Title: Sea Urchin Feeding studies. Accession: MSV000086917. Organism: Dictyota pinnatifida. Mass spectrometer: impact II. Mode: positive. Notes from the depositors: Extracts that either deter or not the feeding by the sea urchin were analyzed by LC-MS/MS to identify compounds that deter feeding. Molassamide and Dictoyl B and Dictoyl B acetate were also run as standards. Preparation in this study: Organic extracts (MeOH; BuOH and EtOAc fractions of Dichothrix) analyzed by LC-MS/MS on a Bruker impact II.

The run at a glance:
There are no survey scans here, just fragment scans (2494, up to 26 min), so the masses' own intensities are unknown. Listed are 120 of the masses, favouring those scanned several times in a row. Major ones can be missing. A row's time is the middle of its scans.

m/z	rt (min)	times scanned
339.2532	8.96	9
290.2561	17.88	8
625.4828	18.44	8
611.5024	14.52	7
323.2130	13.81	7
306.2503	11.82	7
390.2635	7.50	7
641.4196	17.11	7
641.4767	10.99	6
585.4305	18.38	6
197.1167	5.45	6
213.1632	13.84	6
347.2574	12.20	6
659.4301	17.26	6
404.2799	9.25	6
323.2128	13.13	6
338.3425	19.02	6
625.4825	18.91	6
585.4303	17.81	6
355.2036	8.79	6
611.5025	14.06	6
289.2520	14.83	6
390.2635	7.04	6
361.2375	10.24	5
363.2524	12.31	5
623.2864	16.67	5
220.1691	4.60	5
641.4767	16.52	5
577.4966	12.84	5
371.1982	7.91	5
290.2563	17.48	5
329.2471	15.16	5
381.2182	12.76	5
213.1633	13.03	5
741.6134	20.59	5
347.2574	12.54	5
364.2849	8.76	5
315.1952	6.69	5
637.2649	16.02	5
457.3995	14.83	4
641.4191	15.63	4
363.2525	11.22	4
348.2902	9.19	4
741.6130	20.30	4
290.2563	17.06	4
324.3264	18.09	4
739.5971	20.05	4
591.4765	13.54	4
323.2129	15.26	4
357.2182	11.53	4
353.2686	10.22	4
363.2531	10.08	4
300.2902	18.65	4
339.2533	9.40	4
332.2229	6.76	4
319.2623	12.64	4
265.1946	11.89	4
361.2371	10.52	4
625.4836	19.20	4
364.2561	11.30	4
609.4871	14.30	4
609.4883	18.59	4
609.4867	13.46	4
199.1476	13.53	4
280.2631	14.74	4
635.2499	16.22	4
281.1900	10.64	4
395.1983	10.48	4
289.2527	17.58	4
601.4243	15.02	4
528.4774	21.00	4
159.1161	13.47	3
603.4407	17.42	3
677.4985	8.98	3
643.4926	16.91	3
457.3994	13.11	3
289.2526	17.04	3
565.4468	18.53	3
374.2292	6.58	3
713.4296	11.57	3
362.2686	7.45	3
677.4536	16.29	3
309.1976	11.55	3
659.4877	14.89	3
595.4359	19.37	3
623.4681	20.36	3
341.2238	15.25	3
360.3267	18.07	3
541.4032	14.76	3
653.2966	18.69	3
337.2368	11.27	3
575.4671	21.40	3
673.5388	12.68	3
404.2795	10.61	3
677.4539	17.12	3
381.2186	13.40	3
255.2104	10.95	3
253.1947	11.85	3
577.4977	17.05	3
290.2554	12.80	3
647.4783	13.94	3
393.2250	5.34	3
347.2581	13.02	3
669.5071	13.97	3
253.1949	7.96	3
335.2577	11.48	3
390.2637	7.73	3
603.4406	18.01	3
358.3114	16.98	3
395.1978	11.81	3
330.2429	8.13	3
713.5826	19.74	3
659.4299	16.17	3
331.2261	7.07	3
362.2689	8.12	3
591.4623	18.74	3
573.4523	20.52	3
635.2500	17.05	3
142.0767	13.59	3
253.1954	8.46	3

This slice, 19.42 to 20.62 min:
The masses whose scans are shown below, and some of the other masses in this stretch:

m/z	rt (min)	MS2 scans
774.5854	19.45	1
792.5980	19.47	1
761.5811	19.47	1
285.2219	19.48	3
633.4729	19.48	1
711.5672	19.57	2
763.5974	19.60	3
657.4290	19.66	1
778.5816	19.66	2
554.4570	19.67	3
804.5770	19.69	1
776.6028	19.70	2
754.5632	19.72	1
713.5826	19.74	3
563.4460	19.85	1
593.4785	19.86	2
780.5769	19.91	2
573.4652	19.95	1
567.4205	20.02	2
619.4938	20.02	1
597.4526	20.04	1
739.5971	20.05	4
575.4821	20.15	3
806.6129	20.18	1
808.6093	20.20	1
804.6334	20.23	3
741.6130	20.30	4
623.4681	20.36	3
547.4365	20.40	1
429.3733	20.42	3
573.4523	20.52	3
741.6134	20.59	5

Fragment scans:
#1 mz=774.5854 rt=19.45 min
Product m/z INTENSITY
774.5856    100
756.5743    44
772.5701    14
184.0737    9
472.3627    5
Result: Tentative composition C46H80NO8+.
Annotated peaks: 472.3627: C26H50NO6+; 756.5743: C46H78NO7+ (loss of H2O); 774.5856: C46H80NO8+ (precursor)

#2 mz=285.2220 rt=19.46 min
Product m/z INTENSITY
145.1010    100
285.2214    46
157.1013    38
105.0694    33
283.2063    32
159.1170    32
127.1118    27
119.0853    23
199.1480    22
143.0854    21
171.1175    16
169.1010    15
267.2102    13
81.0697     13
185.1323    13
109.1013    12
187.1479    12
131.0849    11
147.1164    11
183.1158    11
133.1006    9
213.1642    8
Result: Composition C20H29O+; not identified further.
Annotated peaks: 81.0697: C6H9+; 105.0694: C8H9+ (loss of C12H20O); 109.1013: C8H13+ (loss of C12H16O); 119.0853: C9H11+ (loss of C11H18O); 213.1642: C16H21+ (loss of C4H8O); 267.2102: C20H27+ (loss of H2O); 285.2214: C20H29O+ (precursor)

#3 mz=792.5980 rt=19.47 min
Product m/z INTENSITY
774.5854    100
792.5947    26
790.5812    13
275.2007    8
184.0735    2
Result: Tentative composition C46H82NO9+. Another ion of the same compound would help confirm this.
Annotated peaks: 275.2007: C18H27O2+; 774.5854: C46H80NO8+ (loss of H2O); 792.5947: C46H82NO9+ (precursor)

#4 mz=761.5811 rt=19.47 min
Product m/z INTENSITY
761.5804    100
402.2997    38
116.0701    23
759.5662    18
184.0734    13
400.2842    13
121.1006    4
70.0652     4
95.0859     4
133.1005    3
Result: Low-mass fragments fit 116.0701 C5H10NO2+, 95.0859 C7H11+, 70.0652 C4H8N+.

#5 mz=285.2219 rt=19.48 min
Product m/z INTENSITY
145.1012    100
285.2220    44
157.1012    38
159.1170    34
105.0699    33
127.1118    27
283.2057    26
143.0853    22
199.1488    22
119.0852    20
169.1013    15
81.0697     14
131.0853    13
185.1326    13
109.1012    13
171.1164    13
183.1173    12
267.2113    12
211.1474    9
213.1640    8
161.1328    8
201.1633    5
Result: Composition C20H29O+; not identified further.
Annotated peaks: 81.0697: C6H9+; 105.0699: C8H9+ (loss of C12H20O); 109.1012: C8H13+ (loss of C12H16O); 119.0852: C9H11+ (loss of C11H18O); 161.1328: C12H17+ (loss of C8H12O); 201.1633: C15H21+ (loss of C5H8O); 213.1640: C16H21+ (loss of C4H8O); 267.2113: C20H27+ (loss of H2O); 285.2220: C20H29O+ (precursor)

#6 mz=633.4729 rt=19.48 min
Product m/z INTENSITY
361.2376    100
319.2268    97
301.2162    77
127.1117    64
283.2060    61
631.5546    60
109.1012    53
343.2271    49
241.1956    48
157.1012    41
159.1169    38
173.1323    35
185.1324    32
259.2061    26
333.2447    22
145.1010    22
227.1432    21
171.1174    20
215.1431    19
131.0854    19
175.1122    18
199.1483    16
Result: Tentative formulas, best first: C38H65O7+, score 0.58. Top candidate: [M+H]+ of C38H64O7. Under C38H65O7+: assigned product ions: 361.2376 C22H33O4+, 343.2271 C22H31O3+, 319.2268 C20H31O3+, 301.2162 C20H29O2+, 283.2060 C20H27O+, 259.2061 C18H27O+, 241.1956 C18H25+, 227.1432 C16H19O+, 215.1431 C15H19O+, 175.1122 C12H15O+, 109.1012 C8H13+.

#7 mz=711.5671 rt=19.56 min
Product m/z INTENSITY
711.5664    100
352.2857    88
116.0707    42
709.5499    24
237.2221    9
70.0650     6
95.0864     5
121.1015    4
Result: Low-mass fragments fit 116.0707 C5H10NO2+, 70.0650 C4H8N+.

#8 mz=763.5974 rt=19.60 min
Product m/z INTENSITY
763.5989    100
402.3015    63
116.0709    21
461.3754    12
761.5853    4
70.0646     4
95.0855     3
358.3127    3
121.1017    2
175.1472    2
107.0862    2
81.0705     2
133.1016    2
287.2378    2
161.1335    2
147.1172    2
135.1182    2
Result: Low-mass fragments fit 116.0709 C5H10NO2+, 70.0646 C4H8N+.

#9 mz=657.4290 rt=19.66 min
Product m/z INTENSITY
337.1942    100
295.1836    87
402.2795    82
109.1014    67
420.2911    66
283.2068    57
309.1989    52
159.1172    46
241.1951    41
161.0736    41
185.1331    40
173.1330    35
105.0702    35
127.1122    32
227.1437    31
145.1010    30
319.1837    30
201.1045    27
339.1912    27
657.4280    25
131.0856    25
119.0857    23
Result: Tentative composition C38H61N2O5S+.
Annotated peaks: 105.0702: C8H9+; 109.1014: C8H13+; 119.0857: C9H11+; 161.0736: C6H13N2OS+; 201.1045: C9H17N2OS+; 241.1951: C18H25+; 295.1836: C16H27N2OS+; 309.1989: C17H29N2OS+; 319.1837: C18H27N2OS+; 339.1912: C17H27N2O5+; 402.2795: C28H36NO+; 420.2911: C25H42NO2S+; 657.4280: C38H61N2O5S+ (precursor)

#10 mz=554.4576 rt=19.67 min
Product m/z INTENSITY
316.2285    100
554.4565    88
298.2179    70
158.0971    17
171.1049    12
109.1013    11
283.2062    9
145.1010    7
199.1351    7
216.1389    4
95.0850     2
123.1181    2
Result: Low-mass fragments fit 109.1013 C8H13+.

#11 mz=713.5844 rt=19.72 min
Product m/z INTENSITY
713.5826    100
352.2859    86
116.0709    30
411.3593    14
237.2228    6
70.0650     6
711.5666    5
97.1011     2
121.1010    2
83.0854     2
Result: Low-mass fragments fit 116.0709 C5H10NO2+, 70.0650 C4H8N+.

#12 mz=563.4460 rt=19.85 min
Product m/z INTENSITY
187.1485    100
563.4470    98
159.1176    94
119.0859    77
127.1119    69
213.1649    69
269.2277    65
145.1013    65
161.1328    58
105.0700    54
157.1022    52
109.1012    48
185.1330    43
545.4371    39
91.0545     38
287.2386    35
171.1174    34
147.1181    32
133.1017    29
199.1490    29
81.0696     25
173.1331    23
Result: Low-mass fragments fit 161.1328 C12H17+, 119.0859 C9H11+, 109.1012 C8H13+, 105.0700 C8H9+, 91.0545 C7H7+, 81.0696 C6H9+. Commonly read as 91.0545 (benzyl or tropylium), though other structures fit.

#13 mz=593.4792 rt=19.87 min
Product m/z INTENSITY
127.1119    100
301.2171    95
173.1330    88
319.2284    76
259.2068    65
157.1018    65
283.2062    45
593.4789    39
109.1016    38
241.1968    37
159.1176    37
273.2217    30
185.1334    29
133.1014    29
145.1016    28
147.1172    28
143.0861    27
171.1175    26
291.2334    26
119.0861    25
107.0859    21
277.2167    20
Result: Low-mass fragments fit 109.1016 C8H13+, 107.0859 C8H11+.

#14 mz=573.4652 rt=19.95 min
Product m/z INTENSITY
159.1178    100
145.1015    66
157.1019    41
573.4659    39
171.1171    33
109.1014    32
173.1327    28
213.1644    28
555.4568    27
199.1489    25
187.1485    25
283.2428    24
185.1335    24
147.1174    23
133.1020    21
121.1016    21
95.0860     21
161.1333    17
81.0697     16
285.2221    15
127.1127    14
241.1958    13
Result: Low-mass fragments fit 109.1014 C8H13+, 95.0860 C7H11+, 81.0697 C6H9+.

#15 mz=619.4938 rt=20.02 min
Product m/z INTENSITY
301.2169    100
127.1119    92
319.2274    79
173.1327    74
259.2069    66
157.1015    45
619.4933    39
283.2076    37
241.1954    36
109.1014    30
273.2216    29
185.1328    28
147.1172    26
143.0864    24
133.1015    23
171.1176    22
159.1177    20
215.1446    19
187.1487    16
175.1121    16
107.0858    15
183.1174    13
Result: Tentative composition C38H67O6+.
Annotated peaks: 107.0858: C8H11+; 109.1014: C8H13+; 175.1121: C12H15O+; 241.1954: C18H25+; 273.2216: C19H29O+; 301.2169: C20H29O2+; 319.2274: C20H31O3+; 619.4933: C38H67O6+ (precursor)

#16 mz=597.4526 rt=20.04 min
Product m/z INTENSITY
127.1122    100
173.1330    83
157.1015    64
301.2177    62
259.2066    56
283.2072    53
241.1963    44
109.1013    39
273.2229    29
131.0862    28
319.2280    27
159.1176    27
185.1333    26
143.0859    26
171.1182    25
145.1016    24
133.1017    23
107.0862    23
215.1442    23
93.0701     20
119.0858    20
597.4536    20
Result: Low-mass fragments fit 119.0858 C9H11+, 109.1013 C8H13+, 93.0701 C7H9+.

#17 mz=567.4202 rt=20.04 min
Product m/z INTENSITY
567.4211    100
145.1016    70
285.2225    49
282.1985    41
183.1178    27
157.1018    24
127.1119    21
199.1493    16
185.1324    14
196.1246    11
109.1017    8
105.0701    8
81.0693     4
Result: Low-mass fragments fit 109.1017 C8H13+, 105.0701 C8H9+, 81.0693 C6H9+.

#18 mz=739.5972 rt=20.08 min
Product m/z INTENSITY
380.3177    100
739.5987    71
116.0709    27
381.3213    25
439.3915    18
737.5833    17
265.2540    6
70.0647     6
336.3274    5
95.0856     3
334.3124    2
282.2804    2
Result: Low-mass fragments fit 116.0709 C5H10NO2+, 70.0647 C4H8N+. Tentative formulas, best first: C46H79N2O5+, score 0.18.

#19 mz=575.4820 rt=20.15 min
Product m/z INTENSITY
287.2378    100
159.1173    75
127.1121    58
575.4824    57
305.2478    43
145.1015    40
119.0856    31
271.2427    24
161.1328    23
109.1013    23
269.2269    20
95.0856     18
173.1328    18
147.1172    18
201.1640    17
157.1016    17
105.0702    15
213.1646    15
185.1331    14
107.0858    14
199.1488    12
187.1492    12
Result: Low-mass fragments fit 161.1328 C12H17+, 119.0856 C9H11+, 109.1013 C8H13+, 107.0858 C8H11+, 105.0702 C8H9+, 95.0856 C7H11+.

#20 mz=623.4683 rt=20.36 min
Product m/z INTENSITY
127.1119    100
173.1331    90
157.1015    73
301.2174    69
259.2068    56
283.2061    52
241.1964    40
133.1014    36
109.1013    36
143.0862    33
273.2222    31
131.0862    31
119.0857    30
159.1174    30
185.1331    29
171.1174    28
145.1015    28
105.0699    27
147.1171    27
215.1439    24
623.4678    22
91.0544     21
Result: Low-mass fragments fit 119.0857 C9H11+, 109.1013 C8H13+, 105.0699 C8H9+, 91.0544 C7H7+. Commonly read as 91.0544 (benzyl or tropylium), though other structures fit.

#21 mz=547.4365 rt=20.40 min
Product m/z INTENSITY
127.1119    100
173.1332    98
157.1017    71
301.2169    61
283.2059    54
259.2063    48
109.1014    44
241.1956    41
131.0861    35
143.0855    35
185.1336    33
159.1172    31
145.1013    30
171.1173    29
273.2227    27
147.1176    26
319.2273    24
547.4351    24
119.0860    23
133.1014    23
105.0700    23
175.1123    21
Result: Tentative composition C34H59O5+.
Annotated peaks: 105.0700: C8H9+; 109.1014: C8H13+; 119.0860: C9H11+; 175.1123: C12H15O+; 241.1956: C18H25+; 283.2059: C20H27O+; 301.2169: C20H29O2+; 319.2273: C20H31O3+; 547.4351: C34H59O5+ (precursor)

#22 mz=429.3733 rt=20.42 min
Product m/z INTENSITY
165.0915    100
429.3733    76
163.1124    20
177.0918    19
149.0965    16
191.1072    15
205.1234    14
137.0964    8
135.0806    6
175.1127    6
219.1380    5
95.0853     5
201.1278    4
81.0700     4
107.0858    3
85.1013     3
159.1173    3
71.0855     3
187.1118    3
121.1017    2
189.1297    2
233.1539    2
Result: Composition C29H49O2+; not identified further. A better scan would help confirm this.
Annotated peaks: 95.0853: C7H11+; 135.0806: C9H11O+; 137.0964: C9H13O+; 149.0965: C10H13O+; 165.0915: C10H13O2+; 219.1380: C14H19O2+; 429.3733: C29H49O2+ (precursor)

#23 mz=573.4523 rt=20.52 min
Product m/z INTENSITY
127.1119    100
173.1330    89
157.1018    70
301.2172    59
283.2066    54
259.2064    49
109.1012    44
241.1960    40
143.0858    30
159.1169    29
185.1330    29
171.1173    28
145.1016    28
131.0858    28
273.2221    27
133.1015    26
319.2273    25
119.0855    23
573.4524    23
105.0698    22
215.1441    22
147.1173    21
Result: Low-mass fragments fit 119.0855 C9H11+, 109.1012 C8H13+, 105.0698 C8H9+.

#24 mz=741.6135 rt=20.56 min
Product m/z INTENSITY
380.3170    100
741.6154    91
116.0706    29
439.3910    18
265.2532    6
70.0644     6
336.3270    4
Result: Low-mass fragments fit 116.0706 C5H10NO2+, 70.0644 C4H8N+. Tentative formulas, best first: C46H81N2O5+, score 0.27.

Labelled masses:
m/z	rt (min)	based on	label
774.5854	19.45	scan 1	tentatively C46H80NO8+
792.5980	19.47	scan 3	tentatively C46H82NO9+
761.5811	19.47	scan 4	unknown
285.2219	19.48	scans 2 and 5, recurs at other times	C20H29O+ (perhaps background, or a peak's tail)
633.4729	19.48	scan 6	unknown
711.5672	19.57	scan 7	unknown
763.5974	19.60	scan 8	unknown
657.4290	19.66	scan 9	tentatively C38H61N2O5S+
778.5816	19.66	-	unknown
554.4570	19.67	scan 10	unknown
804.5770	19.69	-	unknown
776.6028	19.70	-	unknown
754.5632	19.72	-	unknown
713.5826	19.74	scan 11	unknown
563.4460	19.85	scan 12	unknown
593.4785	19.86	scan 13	unknown
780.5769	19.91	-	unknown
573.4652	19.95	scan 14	unknown
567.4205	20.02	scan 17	unknown
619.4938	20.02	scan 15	tentatively C38H67O6+
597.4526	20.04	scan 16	unknown
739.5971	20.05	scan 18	unknown
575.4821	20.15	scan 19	unknown
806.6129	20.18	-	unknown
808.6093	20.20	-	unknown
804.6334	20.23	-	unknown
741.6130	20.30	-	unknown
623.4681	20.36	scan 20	unknown
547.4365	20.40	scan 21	tentatively C34H59O5+
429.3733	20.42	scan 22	probably C29H49O2+
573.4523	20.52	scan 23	unknown
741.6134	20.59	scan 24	unknown